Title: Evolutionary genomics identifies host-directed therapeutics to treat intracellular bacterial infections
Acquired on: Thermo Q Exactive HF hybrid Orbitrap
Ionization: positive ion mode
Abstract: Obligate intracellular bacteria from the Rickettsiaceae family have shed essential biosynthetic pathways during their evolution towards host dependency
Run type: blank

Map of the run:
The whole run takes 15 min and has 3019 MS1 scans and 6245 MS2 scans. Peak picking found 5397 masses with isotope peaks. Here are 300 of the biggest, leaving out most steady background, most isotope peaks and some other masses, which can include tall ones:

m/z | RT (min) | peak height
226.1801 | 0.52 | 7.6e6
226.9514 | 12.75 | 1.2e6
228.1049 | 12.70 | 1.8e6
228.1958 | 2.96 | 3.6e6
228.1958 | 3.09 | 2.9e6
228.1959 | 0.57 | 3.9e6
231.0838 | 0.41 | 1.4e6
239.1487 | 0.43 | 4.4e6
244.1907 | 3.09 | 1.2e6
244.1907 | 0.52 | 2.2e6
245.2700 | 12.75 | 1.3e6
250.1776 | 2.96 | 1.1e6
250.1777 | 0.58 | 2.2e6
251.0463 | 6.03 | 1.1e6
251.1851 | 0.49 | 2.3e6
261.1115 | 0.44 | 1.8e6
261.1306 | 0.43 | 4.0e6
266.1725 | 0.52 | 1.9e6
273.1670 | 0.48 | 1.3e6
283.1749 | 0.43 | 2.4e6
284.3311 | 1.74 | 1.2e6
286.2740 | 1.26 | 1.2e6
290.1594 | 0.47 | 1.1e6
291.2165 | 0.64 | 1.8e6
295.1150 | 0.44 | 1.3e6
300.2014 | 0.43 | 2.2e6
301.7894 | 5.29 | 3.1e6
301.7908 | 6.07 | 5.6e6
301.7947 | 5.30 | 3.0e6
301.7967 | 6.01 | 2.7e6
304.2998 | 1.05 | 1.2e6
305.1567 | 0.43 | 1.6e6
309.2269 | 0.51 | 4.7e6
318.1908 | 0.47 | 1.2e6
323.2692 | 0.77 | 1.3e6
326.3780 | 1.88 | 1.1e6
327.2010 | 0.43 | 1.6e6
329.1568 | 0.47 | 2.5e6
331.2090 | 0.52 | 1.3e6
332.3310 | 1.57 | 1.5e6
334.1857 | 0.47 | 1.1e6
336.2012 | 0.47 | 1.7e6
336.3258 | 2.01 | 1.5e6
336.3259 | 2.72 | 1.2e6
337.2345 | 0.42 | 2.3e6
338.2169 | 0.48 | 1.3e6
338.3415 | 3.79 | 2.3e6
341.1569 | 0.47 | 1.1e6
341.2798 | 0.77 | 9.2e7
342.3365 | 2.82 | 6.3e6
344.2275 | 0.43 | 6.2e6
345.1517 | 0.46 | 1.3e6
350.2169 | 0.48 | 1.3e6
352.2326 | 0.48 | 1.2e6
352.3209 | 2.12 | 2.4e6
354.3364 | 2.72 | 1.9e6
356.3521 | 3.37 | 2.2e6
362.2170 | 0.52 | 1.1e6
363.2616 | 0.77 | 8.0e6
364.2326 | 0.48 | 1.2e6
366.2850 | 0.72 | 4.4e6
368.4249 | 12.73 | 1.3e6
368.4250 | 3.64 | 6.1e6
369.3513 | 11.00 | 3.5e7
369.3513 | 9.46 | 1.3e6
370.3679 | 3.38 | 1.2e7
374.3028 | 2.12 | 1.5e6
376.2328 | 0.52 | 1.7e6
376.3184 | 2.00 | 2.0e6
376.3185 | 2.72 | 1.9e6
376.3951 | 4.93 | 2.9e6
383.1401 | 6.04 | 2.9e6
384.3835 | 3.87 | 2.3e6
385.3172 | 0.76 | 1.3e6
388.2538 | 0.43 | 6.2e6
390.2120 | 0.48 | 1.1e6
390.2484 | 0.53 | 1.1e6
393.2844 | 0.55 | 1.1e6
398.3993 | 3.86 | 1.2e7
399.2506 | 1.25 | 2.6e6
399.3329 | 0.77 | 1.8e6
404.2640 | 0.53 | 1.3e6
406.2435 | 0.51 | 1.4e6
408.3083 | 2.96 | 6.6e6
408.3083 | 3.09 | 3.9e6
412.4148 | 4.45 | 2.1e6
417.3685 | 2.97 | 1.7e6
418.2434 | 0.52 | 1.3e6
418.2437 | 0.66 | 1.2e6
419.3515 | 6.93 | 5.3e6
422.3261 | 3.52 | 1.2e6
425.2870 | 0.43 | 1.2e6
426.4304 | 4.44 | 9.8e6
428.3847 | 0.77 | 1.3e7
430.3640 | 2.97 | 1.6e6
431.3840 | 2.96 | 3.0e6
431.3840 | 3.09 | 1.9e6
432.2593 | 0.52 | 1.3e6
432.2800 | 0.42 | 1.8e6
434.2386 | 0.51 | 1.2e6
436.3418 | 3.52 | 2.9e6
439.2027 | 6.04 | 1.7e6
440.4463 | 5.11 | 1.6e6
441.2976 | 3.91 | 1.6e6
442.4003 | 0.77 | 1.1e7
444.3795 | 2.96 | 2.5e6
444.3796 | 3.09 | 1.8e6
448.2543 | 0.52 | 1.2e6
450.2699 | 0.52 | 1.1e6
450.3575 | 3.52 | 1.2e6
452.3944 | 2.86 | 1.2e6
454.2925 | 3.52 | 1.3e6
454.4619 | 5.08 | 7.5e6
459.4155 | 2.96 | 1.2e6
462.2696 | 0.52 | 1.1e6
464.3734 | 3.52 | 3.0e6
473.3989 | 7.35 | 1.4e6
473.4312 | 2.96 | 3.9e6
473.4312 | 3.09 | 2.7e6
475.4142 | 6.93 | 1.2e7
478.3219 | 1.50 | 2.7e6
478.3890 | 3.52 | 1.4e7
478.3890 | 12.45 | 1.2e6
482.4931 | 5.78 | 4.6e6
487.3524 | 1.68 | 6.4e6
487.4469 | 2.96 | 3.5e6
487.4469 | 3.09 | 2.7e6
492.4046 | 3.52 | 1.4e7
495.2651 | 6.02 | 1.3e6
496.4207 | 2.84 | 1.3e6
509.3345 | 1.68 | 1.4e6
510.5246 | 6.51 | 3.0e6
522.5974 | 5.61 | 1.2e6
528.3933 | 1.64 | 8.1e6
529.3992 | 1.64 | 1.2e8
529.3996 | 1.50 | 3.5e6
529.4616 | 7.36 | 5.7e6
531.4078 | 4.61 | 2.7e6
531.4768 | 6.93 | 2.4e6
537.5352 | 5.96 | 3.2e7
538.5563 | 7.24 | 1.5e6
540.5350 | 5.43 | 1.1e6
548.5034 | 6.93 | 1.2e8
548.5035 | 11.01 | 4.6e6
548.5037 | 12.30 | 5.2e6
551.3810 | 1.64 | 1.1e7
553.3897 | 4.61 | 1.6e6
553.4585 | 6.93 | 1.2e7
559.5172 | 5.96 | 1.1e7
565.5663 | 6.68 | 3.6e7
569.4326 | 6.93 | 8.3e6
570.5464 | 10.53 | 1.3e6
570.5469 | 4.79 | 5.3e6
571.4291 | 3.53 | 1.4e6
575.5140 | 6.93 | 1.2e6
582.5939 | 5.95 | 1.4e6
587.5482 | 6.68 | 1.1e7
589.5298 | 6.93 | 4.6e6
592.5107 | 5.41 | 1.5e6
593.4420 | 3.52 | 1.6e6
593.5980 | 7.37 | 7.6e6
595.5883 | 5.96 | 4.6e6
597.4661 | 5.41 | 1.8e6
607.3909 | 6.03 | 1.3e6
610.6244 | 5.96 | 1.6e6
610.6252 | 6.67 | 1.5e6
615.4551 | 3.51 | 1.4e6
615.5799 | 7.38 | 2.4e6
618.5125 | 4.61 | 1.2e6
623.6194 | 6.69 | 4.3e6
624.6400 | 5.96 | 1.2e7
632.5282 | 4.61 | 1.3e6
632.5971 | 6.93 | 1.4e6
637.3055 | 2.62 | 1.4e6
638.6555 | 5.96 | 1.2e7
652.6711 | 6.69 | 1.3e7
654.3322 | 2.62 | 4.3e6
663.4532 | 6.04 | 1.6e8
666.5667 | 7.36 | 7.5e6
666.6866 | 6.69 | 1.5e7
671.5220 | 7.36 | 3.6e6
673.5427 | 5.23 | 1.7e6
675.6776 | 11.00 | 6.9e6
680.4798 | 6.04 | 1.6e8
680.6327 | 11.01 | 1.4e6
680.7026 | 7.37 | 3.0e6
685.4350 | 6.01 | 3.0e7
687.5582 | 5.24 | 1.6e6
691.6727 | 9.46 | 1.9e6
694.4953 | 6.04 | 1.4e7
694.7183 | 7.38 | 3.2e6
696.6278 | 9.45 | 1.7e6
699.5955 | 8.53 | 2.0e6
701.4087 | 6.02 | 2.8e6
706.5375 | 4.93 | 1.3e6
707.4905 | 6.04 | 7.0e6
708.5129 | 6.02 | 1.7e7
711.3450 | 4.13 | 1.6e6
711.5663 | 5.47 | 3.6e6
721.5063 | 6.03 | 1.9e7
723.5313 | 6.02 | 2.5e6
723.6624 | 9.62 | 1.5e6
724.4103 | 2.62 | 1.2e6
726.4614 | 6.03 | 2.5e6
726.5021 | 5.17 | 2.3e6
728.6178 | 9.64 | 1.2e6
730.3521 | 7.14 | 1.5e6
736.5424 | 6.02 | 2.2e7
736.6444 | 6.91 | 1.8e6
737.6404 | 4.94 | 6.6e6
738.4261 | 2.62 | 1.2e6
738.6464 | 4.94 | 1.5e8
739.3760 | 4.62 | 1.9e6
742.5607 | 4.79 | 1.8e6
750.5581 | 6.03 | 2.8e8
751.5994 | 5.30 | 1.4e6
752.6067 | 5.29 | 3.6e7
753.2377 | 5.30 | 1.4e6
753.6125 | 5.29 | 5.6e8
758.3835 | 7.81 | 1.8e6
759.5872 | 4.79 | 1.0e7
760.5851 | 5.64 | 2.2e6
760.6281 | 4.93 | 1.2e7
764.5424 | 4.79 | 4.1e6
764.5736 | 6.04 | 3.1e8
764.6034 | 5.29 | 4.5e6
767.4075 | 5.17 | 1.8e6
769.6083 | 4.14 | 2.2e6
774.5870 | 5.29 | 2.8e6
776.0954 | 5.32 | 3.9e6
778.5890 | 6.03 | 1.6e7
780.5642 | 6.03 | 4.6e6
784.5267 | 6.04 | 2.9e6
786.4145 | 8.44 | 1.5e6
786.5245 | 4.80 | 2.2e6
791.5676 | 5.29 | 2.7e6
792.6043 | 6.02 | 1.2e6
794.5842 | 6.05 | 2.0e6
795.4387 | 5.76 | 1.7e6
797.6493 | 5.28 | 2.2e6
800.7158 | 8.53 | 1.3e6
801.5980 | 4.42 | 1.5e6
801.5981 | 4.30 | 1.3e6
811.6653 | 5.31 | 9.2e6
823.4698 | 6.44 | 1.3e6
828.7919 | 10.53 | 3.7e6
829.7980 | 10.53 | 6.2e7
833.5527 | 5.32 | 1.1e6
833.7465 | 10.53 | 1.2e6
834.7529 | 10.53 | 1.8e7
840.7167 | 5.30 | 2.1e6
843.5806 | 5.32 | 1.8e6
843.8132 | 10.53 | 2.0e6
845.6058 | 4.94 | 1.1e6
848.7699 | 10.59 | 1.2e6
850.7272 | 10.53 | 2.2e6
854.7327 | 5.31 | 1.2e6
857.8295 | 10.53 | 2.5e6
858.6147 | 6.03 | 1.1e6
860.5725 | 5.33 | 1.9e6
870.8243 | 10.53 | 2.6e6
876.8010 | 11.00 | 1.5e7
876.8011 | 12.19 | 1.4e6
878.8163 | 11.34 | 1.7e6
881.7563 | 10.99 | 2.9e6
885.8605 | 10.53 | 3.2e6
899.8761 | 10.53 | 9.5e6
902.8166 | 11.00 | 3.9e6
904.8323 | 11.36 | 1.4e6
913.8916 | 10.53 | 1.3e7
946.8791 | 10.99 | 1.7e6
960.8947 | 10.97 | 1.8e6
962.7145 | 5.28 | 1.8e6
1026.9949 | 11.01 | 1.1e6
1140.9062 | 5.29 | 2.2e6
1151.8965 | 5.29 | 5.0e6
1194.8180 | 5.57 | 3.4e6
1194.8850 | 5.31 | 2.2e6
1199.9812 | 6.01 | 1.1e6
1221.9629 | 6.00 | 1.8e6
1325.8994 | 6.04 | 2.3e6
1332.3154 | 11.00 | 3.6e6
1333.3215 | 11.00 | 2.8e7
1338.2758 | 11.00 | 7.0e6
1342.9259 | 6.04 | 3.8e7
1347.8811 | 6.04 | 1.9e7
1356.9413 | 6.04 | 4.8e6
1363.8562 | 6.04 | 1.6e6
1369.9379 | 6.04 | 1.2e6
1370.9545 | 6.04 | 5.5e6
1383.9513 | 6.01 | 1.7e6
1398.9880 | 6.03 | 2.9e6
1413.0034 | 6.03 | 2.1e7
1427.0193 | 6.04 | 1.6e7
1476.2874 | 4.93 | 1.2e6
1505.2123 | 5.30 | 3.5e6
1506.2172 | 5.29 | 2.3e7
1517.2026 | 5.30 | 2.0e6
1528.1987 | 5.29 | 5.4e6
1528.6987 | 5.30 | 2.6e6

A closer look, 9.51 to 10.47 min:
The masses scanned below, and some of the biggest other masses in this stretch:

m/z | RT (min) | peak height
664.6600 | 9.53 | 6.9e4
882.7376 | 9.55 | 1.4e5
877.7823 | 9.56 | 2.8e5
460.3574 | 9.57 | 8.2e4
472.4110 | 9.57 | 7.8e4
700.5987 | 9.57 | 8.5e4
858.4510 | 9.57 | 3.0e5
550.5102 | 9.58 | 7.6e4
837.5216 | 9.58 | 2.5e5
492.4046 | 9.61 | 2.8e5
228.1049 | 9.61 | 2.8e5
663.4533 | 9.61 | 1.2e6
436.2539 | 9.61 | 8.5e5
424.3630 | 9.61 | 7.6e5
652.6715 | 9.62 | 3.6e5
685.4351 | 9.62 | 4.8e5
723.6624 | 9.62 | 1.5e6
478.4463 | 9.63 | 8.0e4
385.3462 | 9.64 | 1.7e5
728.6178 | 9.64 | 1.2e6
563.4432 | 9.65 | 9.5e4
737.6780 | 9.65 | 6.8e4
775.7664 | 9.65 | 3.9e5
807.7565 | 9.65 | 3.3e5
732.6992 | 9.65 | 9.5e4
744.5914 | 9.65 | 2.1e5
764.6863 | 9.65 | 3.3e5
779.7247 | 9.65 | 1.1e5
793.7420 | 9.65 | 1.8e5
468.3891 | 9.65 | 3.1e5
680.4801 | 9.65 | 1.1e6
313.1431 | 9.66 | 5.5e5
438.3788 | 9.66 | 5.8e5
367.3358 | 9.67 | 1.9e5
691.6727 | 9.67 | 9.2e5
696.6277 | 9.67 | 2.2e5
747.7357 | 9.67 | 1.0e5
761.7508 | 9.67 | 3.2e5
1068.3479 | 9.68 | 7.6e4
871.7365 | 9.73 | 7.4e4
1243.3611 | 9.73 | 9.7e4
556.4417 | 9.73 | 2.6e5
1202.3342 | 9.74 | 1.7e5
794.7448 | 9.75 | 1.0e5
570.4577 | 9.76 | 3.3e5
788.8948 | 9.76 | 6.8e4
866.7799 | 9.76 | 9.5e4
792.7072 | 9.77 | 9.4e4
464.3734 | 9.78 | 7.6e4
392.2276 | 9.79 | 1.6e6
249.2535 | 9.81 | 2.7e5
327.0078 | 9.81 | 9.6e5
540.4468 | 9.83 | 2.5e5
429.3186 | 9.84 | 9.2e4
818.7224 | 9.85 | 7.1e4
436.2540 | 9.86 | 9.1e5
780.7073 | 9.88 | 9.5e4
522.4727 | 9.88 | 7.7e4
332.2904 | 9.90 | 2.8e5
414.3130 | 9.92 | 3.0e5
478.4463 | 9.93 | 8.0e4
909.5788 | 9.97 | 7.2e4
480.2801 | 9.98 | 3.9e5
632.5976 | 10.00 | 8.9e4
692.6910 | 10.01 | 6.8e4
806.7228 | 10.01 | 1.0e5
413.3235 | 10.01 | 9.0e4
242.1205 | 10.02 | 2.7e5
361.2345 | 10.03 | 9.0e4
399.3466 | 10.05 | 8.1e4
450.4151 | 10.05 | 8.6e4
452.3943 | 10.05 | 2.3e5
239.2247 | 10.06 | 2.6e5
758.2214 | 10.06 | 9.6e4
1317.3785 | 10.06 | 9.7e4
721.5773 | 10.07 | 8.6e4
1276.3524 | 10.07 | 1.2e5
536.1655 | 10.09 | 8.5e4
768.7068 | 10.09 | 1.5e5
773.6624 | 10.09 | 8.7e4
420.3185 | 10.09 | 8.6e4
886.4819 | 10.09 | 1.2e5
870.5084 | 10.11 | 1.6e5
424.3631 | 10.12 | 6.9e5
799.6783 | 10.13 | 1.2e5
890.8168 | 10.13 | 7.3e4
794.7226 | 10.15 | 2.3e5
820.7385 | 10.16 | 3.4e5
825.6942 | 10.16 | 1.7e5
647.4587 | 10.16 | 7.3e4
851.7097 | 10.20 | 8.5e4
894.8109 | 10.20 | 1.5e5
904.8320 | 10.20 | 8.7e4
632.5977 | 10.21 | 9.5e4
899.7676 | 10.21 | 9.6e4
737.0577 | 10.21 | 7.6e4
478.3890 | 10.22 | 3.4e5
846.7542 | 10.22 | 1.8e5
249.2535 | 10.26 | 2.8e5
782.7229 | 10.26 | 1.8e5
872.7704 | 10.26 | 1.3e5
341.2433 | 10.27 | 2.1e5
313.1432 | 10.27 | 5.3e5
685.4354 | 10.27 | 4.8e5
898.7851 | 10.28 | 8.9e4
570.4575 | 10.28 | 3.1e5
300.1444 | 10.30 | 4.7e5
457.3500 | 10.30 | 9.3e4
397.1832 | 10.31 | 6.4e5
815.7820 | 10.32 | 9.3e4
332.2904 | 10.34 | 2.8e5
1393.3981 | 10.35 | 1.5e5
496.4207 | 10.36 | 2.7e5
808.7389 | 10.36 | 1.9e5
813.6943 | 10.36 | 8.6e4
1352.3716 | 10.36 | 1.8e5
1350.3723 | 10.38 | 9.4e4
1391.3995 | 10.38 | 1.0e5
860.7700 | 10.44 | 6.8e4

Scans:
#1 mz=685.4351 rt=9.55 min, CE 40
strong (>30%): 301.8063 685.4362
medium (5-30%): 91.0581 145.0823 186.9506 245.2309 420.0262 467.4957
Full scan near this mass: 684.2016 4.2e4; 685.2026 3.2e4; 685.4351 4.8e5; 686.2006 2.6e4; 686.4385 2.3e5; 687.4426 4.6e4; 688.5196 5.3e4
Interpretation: Ion formula C42H63NaO4P+; adduct and structure open. This ion alone may not settle the call.

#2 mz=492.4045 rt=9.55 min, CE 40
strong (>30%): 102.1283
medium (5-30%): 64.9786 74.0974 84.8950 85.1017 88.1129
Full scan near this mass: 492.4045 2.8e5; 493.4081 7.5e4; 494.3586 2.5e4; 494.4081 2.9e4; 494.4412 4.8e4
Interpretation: Best ion formula, uncertain: C30H54NO4+. Estimated probability 0.80.
Fragment ions:
- 85.1017 = C6H13+

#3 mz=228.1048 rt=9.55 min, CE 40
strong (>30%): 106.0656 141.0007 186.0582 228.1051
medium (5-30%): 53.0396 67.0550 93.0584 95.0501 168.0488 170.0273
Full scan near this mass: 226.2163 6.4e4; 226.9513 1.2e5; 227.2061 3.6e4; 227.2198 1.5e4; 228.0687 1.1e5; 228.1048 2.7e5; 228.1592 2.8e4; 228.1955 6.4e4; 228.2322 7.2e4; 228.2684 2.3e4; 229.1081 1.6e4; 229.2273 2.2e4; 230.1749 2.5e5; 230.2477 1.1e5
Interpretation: Likely metal adduct ion. Estimated probability 0.63. The spectrum may be mixed.

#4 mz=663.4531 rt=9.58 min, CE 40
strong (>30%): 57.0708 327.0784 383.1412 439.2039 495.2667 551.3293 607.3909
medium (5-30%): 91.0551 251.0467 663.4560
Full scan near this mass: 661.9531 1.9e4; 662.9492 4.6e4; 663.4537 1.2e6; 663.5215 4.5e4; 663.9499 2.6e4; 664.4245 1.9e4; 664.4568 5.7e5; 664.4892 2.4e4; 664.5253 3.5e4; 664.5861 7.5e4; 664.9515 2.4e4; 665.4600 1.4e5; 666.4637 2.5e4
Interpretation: Low-mass fragments fit 91.0551 C7H7+, 57.0708 C4H9+. Tentative formulas, best first: C44H59N2O3+, score 0.14. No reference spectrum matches.

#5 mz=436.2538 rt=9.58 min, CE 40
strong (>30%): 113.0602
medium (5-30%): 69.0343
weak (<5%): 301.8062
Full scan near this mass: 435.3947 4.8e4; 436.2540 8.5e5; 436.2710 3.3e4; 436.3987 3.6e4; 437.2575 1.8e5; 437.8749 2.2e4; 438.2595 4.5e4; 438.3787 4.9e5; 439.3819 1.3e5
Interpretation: [M+NH4]+ of C20H34O9; best candidate, uncertain: C=C(C)C(=O)OCCOCCOCCOCCOCCOCCOC(=O)C(=C)C. Estimated probability 0.68. Class: Carboxylic acids and derivatives.
Fragment ions:
- 69.0343 = C4H5O+
- 113.0602 = C6H9O2+
Structure candidates for C20H34O9 [M+NH4]+, most likely first:
- C=C(C)C(=O)OCCOCCOCCOCCOCCOCCOC(=O)C(=C)C, p=0.68
- none of these, p=0.32

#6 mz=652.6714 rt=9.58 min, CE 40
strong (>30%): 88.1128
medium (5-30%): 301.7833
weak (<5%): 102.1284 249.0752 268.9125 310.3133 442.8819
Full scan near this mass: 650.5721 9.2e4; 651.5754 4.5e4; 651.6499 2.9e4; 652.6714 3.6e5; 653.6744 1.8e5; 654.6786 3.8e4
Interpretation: Low-mass fragments fit 88.1128 C5H14N+. Tentative formulas, best first: C41H86N3O2+, score 0.29. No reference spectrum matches.

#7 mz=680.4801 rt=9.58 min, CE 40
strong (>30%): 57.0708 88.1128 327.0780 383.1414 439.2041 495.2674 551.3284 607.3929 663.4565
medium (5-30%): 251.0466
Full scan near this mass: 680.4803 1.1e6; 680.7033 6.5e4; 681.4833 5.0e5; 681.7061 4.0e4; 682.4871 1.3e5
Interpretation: Best ion formula, uncertain: C42H67NO4P+. Estimated probability 0.55.
Fragment ions:
- 57.0708 = C4H9+
- 383.1414 = C22H24O4P+
- 495.2674 = C30H40O4P+ (C12H27N lost)
- 607.3929 = C38H56O4P+ (C4H11N lost)
- 663.4565 = C42H64O4P+ (NH3 lost)

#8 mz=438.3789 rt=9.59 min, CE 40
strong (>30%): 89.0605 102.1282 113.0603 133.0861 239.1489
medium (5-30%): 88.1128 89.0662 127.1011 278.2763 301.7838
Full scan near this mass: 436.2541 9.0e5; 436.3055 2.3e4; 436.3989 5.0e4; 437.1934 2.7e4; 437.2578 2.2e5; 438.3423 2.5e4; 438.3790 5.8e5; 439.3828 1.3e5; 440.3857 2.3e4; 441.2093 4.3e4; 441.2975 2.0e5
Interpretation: Ion formula C23H52NO6+; adduct and structure open. Estimated probability 0.96.
Fragment ions:
- 113.0603 = C6H9O2+

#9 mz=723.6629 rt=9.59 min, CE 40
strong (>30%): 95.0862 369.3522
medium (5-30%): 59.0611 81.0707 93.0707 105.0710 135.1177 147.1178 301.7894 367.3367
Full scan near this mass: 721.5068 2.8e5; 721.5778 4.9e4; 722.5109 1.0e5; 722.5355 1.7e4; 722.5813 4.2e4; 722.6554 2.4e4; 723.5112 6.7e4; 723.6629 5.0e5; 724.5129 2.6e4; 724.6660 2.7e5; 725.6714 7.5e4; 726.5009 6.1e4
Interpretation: Low-mass fragments fit 147.1178 C11H15+, 135.1177 C10H15+, 105.0710 C8H9+, 95.0862 C7H11+, 93.0707 C7H9+, 81.0707 C6H9+, 59.0611 C2H7N2+. Formula: undetermined. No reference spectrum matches.

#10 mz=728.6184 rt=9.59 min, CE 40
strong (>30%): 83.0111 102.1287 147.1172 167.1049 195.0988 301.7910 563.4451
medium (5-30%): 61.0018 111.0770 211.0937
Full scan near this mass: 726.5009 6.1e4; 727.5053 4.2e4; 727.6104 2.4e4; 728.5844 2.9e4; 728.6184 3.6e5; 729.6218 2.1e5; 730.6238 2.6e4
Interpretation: Low-mass fragments fit 147.1172 C11H15+, 102.1287 C6H16N+. Formula: undetermined. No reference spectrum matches.

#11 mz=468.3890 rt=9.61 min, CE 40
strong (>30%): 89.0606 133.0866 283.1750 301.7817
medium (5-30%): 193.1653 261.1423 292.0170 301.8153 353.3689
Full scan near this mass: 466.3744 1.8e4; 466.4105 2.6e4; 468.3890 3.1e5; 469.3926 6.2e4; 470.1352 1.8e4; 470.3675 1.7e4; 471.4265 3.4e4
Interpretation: Best ion formula, uncertain: C24H54NO7+. This scan alone may not settle the call.

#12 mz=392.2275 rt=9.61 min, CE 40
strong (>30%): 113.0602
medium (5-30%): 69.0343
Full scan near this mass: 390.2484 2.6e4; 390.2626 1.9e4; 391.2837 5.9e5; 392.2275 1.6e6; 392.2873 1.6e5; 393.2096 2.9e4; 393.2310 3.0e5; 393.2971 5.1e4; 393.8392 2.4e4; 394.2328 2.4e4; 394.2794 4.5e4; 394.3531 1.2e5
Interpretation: [M+NH4]+ of C18H30O8; a weak lead is C=C(C)C(=O)OCCOCCOCCOCCOCCOC(=O)C(=C)C or something close to it. Estimated probability 0.52.
Fragment ions:
- 69.0343 = C4H5O+
- 113.0602 = C6H9O2+
Structure candidates for C18H30O8 [M+NH4]+, most likely first:
- C=C(C)C(=O)OCCOCCOCCOCCOCCOC(=O)C(=C)C, p=0.37
- none of these, p=0.63

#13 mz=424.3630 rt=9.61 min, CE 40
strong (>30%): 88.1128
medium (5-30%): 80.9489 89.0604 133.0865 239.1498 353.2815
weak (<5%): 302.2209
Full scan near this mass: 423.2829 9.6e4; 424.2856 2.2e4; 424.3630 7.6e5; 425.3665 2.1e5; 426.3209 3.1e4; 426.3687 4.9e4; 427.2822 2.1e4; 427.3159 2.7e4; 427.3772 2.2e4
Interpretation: Best ion formula, uncertain: C22H50NO6+. Estimated probability 0.86. Class: Organooxygen compounds.
Fragment ions:
- 239.1498 = C10H23O6+ (C12H27N lost)

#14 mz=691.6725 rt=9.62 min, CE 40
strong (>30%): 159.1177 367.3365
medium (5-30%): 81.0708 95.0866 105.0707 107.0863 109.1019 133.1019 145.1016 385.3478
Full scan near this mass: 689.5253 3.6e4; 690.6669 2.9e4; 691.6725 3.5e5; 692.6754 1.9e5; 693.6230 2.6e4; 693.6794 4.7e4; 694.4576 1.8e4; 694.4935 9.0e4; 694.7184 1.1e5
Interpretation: Low-mass fragments fit 159.1177 C12H15+, 145.1016 C11H13+, 133.1019 C10H13+, 109.1019 C8H13+, 107.0863 C8H11+, 105.0707 C8H9+, 95.0866 C7H11+, 81.0708 C6H9+. Formula: undetermined. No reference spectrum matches.

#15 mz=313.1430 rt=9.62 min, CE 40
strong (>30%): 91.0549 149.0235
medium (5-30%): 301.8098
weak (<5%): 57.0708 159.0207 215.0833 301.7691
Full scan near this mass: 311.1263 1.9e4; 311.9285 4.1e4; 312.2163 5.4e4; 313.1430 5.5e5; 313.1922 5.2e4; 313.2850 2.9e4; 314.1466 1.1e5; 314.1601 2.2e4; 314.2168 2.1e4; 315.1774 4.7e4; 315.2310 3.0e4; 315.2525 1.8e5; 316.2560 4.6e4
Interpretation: Likely Benzyl butyl phthalate, CCCCOC(=O)c1ccccc1C(=O)OCc1ccccc1 or a close isomer (C19H20O4, [M+H]+). Estimated probability 0.81. Class: Benzene and substituted derivatives.
Fragment ions:
- 57.0708 = C4H9+
- 91.0549 = C7H7+
- 149.0235 = C8H5O3+ (C11H16O lost)

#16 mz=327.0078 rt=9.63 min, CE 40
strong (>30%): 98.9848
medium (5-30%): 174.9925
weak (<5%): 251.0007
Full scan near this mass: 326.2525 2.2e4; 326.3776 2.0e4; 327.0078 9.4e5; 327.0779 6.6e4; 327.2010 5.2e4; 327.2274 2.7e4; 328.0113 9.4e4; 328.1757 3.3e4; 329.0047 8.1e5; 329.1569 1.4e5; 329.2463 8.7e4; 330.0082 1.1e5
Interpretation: Best ion formula, uncertain: C9H19Cl3O4P+. Estimated probability 0.88. Class: Organic phosphoric acids and derivatives.
Fragment ions:
- 251.0007 = C6H14Cl2O4P+ (C3H5Cl lost)

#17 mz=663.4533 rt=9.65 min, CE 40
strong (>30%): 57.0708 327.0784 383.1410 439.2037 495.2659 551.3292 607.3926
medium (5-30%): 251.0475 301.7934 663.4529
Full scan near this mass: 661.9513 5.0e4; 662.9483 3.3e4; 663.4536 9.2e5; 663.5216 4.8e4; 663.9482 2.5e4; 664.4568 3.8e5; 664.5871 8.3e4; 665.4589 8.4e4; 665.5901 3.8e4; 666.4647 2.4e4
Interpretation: Low-mass fragments fit 57.0708 C4H9+. Tentative formulas, best first: C44H59N2O3+, score 0.09. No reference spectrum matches.

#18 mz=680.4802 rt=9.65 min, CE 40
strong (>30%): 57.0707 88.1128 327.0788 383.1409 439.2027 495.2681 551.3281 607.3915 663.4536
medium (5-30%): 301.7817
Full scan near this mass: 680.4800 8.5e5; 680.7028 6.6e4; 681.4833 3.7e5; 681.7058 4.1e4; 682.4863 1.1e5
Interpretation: Ion formula C42H67NO4P+; adduct and structure open. This ion alone may not settle the call.

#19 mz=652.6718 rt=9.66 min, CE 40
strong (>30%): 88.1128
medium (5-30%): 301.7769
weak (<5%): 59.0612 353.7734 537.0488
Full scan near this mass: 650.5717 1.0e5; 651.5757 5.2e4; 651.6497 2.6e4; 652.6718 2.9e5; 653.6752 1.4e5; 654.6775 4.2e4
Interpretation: Low-mass fragments fit 88.1128 C5H14N+. Tentative formulas, best first: C41H86N3O2+, score 0.18. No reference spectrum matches.

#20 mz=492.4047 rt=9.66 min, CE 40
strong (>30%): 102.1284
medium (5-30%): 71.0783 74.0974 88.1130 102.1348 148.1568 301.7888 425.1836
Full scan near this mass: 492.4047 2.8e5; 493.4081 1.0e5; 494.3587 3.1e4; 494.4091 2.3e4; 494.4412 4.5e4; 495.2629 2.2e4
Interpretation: Best ion formula, uncertain: C30H54NO4+. This scan alone may not settle the call. Estimated probability 0.78.

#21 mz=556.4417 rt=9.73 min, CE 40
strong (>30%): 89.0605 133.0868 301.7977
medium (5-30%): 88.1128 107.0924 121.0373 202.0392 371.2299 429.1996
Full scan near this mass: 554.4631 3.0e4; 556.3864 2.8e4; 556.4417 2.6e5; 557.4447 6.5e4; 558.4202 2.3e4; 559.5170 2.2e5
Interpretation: Best ion formula, uncertain: C28H62NO9+. Estimated probability 0.74.
Fragment ions:
- 89.0605 = C4H9O2+
- 133.0868 = C6H13O3+
- 371.2299 = C16H35O9+ (C12H27N lost)

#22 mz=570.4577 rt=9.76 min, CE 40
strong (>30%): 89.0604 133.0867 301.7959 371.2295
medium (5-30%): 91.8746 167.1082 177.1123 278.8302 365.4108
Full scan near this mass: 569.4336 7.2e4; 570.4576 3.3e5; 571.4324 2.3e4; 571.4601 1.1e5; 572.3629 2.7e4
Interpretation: Likely formula C29H60O9 ([M+NH4]+, ion C29H64NO9+). Estimated probability 0.92. Class: Organooxygen compounds.
Fragment ions:
- 89.0604 = C4H9O2+
- 133.0867 = C6H13O3+
- 167.1082 = C10H15O2+
- 177.1123 = C8H17O4+
- 371.2295 = C16H35O9+ (C13H29N lost)
Structure candidates for C29H60O9 [M+NH4]+, most likely first:
- CCCCCCCCCCCC(C)OCCOCCOCCOCCOCCOCCOCCOCCO, p=0.26
- CCCCCCCCCCCCCOCCOCCOCCOCCOCCOCCOCCOCCO, p=0.14
- CCCCCCCCCCC(CC)OCCOCCOCCOCCOCCOCCOCCOCCO (in silico), p=0.04
- CCCCCCC(CCCCCC)OCCOCCOCCOCCOCCOCCOCCOCCO (in silico), p=0.03
- none of these, p=0.53

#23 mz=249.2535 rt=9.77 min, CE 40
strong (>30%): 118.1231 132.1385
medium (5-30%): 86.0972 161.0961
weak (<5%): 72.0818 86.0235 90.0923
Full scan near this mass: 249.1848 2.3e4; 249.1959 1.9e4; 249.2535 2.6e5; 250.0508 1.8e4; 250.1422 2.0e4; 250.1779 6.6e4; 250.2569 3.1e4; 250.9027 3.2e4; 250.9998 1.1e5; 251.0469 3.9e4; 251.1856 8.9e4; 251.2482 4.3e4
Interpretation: Low-mass fragments fit 132.1385 C7H18NO+, 118.1231 C6H16NO+. Formula: undetermined. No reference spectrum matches.

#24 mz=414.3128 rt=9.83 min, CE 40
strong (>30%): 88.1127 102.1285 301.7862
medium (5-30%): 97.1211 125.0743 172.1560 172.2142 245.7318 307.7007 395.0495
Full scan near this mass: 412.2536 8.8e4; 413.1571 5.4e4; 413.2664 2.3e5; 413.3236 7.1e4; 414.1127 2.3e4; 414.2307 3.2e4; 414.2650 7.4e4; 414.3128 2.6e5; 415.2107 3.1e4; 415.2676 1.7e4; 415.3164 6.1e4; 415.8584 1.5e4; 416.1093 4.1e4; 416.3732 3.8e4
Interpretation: Low-mass fragments fit 102.1285 C6H16N+, 88.1127 C5H14N+. Formula: undetermined. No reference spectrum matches.

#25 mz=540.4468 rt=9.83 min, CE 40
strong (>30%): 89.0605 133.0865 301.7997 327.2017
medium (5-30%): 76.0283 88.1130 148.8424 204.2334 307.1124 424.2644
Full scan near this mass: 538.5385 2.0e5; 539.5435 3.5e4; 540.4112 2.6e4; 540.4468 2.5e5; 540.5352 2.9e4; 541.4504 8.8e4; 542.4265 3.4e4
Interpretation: Best ion formula, uncertain: C28H62NO8+.

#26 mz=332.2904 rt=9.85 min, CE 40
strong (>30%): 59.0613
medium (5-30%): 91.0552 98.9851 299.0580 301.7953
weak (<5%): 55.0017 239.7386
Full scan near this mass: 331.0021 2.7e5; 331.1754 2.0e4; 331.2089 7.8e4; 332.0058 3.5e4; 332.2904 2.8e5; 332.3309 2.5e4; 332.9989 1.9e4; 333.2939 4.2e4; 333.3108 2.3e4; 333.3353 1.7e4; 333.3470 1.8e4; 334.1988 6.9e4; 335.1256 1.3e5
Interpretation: Tentative formulas, best first: C17H38N3O3+, score 0.57. If right, neutral C17H37N3O3, [M+H]+. Under C17H38N3O3+: fragments: 91.0552 C7H7+, 59.0613 C2H7N2+. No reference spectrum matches.

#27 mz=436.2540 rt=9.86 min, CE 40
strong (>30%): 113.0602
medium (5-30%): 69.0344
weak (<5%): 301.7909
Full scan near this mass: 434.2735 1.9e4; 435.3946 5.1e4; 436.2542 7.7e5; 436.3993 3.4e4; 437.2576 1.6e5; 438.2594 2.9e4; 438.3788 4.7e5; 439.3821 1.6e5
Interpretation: Likely formula C20H34O9 ([M+NH4]+, ion C20H38NO9+). Estimated probability 0.98. Class: Carboxylic acids and derivatives.
Fragment ions:
- 69.0344 = C4H5O+
- 113.0602 = C6H9O2+
Structure candidates for C20H34O9 [M+NH4]+, most likely first:
- C=C(C)C(=O)OCCOCCOCCOCCOCCOCCOC(=O)C(=C)C, p=0.56
- none of these, p=0.44

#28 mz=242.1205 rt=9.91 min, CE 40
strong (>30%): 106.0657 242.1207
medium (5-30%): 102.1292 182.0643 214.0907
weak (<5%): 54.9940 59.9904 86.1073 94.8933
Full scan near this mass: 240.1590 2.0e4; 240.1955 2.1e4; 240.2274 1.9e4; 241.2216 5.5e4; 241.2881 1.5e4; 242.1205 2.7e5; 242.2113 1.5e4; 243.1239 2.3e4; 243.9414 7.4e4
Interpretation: Precursor loses C2H4 to 214.0907. Low-mass fragments fit 106.0657 C7H8N+. Tentative formulas, best first: C12H20NO2S+, score 0.46. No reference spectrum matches.

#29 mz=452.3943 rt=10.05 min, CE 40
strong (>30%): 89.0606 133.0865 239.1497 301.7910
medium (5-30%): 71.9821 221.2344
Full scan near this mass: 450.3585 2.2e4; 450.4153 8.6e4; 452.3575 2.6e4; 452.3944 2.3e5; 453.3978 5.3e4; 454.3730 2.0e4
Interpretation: [M+NH4]+ of C24H50O6; a weak lead is CCCCCCCCCCCCCCOCCOCCOCCOCCOCCO or something close to it. Estimated probability 0.50.
Fragment ions:
- 239.1497 = C10H23O6+

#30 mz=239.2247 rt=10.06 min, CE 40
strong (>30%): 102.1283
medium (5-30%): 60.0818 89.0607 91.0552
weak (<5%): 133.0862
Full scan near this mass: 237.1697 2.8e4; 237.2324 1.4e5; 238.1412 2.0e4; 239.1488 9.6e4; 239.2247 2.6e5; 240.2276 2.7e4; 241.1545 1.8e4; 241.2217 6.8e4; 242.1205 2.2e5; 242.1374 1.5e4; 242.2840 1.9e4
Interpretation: Low-mass fragments fit 102.1283 C6H16N+. Formula: undetermined. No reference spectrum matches.

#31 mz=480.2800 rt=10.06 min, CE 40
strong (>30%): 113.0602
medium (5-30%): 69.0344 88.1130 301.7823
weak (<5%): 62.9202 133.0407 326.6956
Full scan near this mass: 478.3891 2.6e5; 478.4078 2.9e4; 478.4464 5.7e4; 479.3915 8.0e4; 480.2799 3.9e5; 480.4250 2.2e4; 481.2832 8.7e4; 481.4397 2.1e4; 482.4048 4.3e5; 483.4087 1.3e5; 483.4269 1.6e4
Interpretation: [M+NH4]+ of C22H38O10; best candidate, uncertain: C=C(C)C(=O)OCCOCCOCCOCCOCCOCCOCCOC(=O)C(=C)C. Estimated probability 0.55. Class: Carboxylic acids and derivatives.
Fragment ions:
- 69.0344 = C4H5O+
- 113.0602 = C6H9O2+
Structure candidates for C22H38O10 [M+NH4]+, most likely first:
- C=C(C)C(=O)OCCOCCOCCOCCOCCOCCOCCOC(=O)C(=C)C, p=0.55
- none of these, p=0.45

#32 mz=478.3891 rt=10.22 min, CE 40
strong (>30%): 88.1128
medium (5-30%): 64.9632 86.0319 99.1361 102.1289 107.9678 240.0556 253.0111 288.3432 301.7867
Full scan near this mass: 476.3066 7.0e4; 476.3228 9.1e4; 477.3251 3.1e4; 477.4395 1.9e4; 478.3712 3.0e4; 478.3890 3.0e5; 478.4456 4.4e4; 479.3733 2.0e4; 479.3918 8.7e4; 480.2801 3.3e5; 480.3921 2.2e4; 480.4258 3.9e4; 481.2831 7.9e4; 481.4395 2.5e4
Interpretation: Best ion formula, uncertain: C29H52NO4+. Estimated probability 0.79. Class: Steroids and steroid derivatives.
Fragment ions:
- 88.1128 = C5H14N+
- 102.1289 = C6H16N+

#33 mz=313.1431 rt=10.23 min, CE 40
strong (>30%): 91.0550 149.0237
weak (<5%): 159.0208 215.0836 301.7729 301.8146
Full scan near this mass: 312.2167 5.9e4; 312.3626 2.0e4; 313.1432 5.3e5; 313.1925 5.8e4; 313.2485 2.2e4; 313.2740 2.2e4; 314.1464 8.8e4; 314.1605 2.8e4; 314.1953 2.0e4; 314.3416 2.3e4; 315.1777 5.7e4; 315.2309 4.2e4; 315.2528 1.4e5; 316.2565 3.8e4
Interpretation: Likely Benzyl butyl phthalate, CCCCOC(=O)c1ccccc1C(=O)OCc1ccccc1 or a close isomer (C19H20O4, [M+H]+). Estimated probability 0.82. Class: Benzene and substituted derivatives.
Fragment ions:
- 91.0550 = C7H7+
- 149.0237 = C8H5O3+ (C11H16O lost)

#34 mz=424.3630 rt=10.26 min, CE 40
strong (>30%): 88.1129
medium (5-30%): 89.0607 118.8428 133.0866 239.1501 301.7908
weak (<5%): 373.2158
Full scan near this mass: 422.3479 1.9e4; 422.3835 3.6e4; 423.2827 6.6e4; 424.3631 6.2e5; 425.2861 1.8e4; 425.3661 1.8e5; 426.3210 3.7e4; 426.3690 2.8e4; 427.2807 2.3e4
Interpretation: Best ion formula, uncertain: C22H50NO6+. Estimated probability 0.86.
Fragment ions:
- 239.1501 = C10H23O6+ (C12H27N lost)

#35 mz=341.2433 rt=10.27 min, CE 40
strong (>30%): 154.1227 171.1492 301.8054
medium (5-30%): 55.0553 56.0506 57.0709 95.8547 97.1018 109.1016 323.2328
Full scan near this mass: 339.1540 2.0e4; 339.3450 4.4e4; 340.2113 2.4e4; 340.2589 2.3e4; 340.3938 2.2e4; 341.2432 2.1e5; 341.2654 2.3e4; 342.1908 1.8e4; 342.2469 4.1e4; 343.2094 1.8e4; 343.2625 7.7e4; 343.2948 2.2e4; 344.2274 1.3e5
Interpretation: Low-mass fragments fit 109.1016 C8H13+, 97.1018 C7H13+. Formula: undetermined. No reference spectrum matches.

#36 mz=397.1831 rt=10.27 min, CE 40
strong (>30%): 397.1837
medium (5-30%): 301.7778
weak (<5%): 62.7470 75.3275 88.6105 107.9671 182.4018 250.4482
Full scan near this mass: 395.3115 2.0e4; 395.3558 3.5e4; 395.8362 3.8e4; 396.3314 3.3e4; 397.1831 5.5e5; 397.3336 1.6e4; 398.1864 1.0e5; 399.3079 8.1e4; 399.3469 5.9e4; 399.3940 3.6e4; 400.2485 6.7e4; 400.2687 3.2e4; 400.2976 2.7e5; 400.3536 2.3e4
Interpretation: Ion formula C18H30NaO8+; adduct and structure open. This ion alone may not settle the call.

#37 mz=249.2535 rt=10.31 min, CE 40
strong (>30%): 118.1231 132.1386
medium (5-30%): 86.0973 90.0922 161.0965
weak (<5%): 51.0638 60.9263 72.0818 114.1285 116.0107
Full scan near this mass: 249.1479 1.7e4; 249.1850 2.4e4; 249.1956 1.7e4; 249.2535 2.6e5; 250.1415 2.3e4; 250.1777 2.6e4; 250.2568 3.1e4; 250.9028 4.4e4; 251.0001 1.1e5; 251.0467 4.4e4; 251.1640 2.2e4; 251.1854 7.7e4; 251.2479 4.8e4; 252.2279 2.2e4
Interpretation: Low-mass fragments fit 132.1386 C7H18NO+, 118.1231 C6H16NO+, 90.0922 C4H12NO+. Formula: undetermined. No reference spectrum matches.

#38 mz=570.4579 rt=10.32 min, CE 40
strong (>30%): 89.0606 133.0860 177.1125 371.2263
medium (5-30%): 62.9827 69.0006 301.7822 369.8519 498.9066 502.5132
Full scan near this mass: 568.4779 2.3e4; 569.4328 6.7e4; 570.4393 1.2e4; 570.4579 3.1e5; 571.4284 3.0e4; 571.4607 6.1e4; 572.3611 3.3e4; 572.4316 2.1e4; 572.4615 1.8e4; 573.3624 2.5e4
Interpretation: Best ion formula, uncertain: C29H64NO9+. This scan alone may not settle the call.

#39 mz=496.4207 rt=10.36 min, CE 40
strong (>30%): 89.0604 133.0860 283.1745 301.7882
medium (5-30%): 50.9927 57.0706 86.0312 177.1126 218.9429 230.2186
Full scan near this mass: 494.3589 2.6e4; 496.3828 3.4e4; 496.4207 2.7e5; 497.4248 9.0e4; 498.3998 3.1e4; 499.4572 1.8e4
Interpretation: Ion formula C26H58NO7+; adduct and structure open. This scan alone may not settle the call.

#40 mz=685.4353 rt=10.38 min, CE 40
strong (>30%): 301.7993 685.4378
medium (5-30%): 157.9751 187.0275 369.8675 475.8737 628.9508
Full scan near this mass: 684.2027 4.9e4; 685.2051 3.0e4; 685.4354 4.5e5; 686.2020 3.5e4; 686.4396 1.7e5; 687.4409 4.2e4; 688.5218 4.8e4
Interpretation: Ion formula C42H63NaO4P+; adduct and structure open. This ion alone may not settle the call.

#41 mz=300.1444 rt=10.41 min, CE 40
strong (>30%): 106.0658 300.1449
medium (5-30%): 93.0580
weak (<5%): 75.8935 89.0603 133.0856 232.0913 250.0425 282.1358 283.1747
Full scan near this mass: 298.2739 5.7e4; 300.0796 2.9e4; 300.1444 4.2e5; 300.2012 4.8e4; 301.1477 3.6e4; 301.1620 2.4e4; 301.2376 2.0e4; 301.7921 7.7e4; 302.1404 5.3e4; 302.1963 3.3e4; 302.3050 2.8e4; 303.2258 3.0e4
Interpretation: Tentative formulas, best first: C14H22NO6+, score 0.81. If right, neutral C14H21NO6, [M+H]+. Under C14H22NO6+: assigned product ions: 282.1358 C14H20NO5+, 106.0658 C7H8N+, 89.0603 C4H9O2+. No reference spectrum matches.

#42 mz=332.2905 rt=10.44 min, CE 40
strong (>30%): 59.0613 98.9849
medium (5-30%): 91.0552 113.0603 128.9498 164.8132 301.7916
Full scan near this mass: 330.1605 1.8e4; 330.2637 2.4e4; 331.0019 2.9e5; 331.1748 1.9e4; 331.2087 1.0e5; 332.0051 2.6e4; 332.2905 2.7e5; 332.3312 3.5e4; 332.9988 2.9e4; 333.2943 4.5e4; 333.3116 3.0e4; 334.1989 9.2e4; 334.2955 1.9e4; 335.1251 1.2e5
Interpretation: Low-mass fragments fit 113.0603 C6H9O2+, 91.0552 C7H7+, 59.0613 C2H7N2+. Formula: undetermined. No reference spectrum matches.

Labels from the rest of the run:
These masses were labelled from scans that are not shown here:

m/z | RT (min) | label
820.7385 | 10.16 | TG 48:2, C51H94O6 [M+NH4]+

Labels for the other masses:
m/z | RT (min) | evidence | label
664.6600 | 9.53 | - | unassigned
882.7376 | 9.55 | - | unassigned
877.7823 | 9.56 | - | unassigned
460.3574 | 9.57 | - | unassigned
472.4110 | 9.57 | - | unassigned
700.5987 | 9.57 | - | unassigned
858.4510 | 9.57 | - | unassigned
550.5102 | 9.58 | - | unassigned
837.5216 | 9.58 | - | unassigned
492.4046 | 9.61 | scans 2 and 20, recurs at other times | tentatively C30H54NO4+ (perhaps background, or a peak's tail)
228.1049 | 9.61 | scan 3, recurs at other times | probably a metal adduct ion (perhaps background, or a peak's tail)
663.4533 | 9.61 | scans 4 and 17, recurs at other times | unassigned (perhaps background, or a peak's tail)
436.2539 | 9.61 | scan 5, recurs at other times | tentatively C=C(C)C(=O)OCCOCCOCCOCCOCCOCCOC(=O)C(=C)C, C20H34O9 [M+NH4]+, usually a lab contaminant (perhaps background, or a peak's tail)
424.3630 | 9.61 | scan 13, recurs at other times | tentatively C22H50NO6+ (perhaps background, or a peak's tail)
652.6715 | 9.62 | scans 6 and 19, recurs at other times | unassigned (perhaps background, or a peak's tail)
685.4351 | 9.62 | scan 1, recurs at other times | probably C42H63NaO4P+ (perhaps background, or a peak's tail)
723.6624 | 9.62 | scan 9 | unassigned
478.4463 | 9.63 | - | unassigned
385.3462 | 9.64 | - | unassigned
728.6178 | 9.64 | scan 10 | unassigned
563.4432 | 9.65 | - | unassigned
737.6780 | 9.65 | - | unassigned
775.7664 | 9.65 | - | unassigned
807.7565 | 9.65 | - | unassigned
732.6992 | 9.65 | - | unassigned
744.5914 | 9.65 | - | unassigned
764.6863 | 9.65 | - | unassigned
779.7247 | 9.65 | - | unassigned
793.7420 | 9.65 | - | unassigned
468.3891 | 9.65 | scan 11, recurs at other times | tentatively C24H54NO7+ (perhaps background, or a peak's tail)
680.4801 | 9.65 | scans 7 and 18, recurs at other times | tentatively C42H67NO4P+ (perhaps background, or a peak's tail)
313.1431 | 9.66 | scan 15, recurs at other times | likely Benzyl butyl phthalate or an isomer, C19H20O4 [M+H]+, usually a lab contaminant (perhaps background, or a peak's tail)
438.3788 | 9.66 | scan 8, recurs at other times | C23H52NO6+ (perhaps background, or a peak's tail)
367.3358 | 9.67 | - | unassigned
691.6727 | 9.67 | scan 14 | unassigned
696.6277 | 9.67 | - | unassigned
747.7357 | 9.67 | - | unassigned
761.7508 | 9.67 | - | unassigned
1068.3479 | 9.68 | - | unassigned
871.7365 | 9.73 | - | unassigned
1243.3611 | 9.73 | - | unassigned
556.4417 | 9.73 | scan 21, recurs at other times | tentatively C28H62NO9+ (perhaps background, or a peak's tail)
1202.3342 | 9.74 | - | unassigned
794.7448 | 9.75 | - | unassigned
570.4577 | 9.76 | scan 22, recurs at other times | probably C29H60O9 [M+NH4]+ (perhaps background, or a peak's tail)
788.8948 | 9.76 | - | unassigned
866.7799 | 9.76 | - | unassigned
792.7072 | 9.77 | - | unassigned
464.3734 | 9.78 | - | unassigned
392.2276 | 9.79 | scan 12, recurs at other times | tentatively C=C(C)C(=O)OCCOCCOCCOCCOCCOC(=O)C(=C)C or an isomer, C18H30O8 [M+NH4]+, usually a lab contaminant (perhaps background, or a peak's tail)
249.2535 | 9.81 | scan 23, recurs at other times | unassigned (perhaps background, or a peak's tail)
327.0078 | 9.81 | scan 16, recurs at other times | tentatively C9H19Cl3O4P+ (perhaps background, or a peak's tail)
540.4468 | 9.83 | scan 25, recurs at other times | tentatively C28H62NO8+ (perhaps background, or a peak's tail)
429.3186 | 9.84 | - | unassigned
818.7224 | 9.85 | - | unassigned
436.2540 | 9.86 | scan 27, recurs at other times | probably C20H34O9 [M+NH4]+ (perhaps background, or a peak's tail)
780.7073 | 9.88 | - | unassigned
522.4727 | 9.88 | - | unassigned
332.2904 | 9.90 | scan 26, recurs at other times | unassigned (perhaps background, or a peak's tail)
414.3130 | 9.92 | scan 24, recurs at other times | unassigned (perhaps background, or a peak's tail)
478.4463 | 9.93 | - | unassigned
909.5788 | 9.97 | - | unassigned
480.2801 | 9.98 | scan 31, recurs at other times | tentatively C=C(C)C(=O)OCCOCCOCCOCCOCCOCCOCCOC(=O)C(=C)C, C22H38O10 [M+NH4]+, usually a lab contaminant (perhaps background, or a peak's tail)
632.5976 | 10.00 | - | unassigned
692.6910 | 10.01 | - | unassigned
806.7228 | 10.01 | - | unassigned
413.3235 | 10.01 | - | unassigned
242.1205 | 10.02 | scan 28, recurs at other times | unassigned (perhaps background, or a peak's tail)
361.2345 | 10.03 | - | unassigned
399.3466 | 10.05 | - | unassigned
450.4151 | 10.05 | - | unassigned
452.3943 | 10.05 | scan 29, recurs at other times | tentatively CCCCCCCCCCCCCCOCCOCCOCCOCCOCCO or an isomer, C24H50O6 [M+NH4]+, usually a lab contaminant (perhaps background, or a peak's tail)
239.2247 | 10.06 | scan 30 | unassigned
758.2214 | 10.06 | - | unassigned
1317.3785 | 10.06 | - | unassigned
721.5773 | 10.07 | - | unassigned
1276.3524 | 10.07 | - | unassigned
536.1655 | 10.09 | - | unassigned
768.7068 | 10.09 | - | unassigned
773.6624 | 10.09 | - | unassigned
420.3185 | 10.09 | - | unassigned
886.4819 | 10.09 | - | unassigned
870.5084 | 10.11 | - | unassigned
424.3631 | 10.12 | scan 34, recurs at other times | tentatively C22H50NO6+ (perhaps background, or a peak's tail)
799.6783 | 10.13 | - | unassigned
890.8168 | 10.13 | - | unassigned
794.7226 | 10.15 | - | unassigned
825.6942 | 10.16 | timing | probably [M+Na]+ of the molecule that gives 820.7385 (TG 48:2)
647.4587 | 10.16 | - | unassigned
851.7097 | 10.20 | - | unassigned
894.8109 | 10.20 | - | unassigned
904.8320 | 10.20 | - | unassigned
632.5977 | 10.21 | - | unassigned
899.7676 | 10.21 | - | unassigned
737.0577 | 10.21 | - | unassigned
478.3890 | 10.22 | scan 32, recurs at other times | tentatively C29H52NO4+ (perhaps background, or a peak's tail)
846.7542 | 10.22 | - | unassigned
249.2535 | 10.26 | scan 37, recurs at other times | unassigned (perhaps background, or a peak's tail)
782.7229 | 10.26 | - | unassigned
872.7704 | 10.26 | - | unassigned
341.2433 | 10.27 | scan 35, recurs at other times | unassigned (perhaps background, or a peak's tail)
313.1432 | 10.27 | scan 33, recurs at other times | likely Benzyl butyl phthalate or an isomer, C19H20O4 [M+H]+, usually a lab contaminant (perhaps background, or a peak's tail)
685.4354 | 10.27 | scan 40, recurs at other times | probably C42H63NaO4P+ (perhaps background, or a peak's tail)
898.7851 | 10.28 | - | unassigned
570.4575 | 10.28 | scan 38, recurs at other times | tentatively C29H64NO9+ (perhaps background, or a peak's tail)
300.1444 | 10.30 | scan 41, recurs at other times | unassigned (perhaps background, or a peak's tail)
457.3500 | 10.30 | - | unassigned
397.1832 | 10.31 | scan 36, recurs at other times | probably C18H30NaO8+ (perhaps background, or a peak's tail)
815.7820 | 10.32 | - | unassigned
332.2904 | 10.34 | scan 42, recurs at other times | unassigned (perhaps background, or a peak's tail)
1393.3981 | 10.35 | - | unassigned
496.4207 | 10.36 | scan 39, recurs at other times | probably C26H58NO7+ (perhaps background, or a peak's tail)
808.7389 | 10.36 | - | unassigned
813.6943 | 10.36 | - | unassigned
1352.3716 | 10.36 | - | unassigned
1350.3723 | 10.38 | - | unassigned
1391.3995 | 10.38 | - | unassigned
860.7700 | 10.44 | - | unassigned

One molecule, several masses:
- At 10.16 min, 2 masses probably come from one molecule, TG 48:2 (C51H94O6): 820.7385 [M+NH4]+ and 825.6942 [M+Na]+.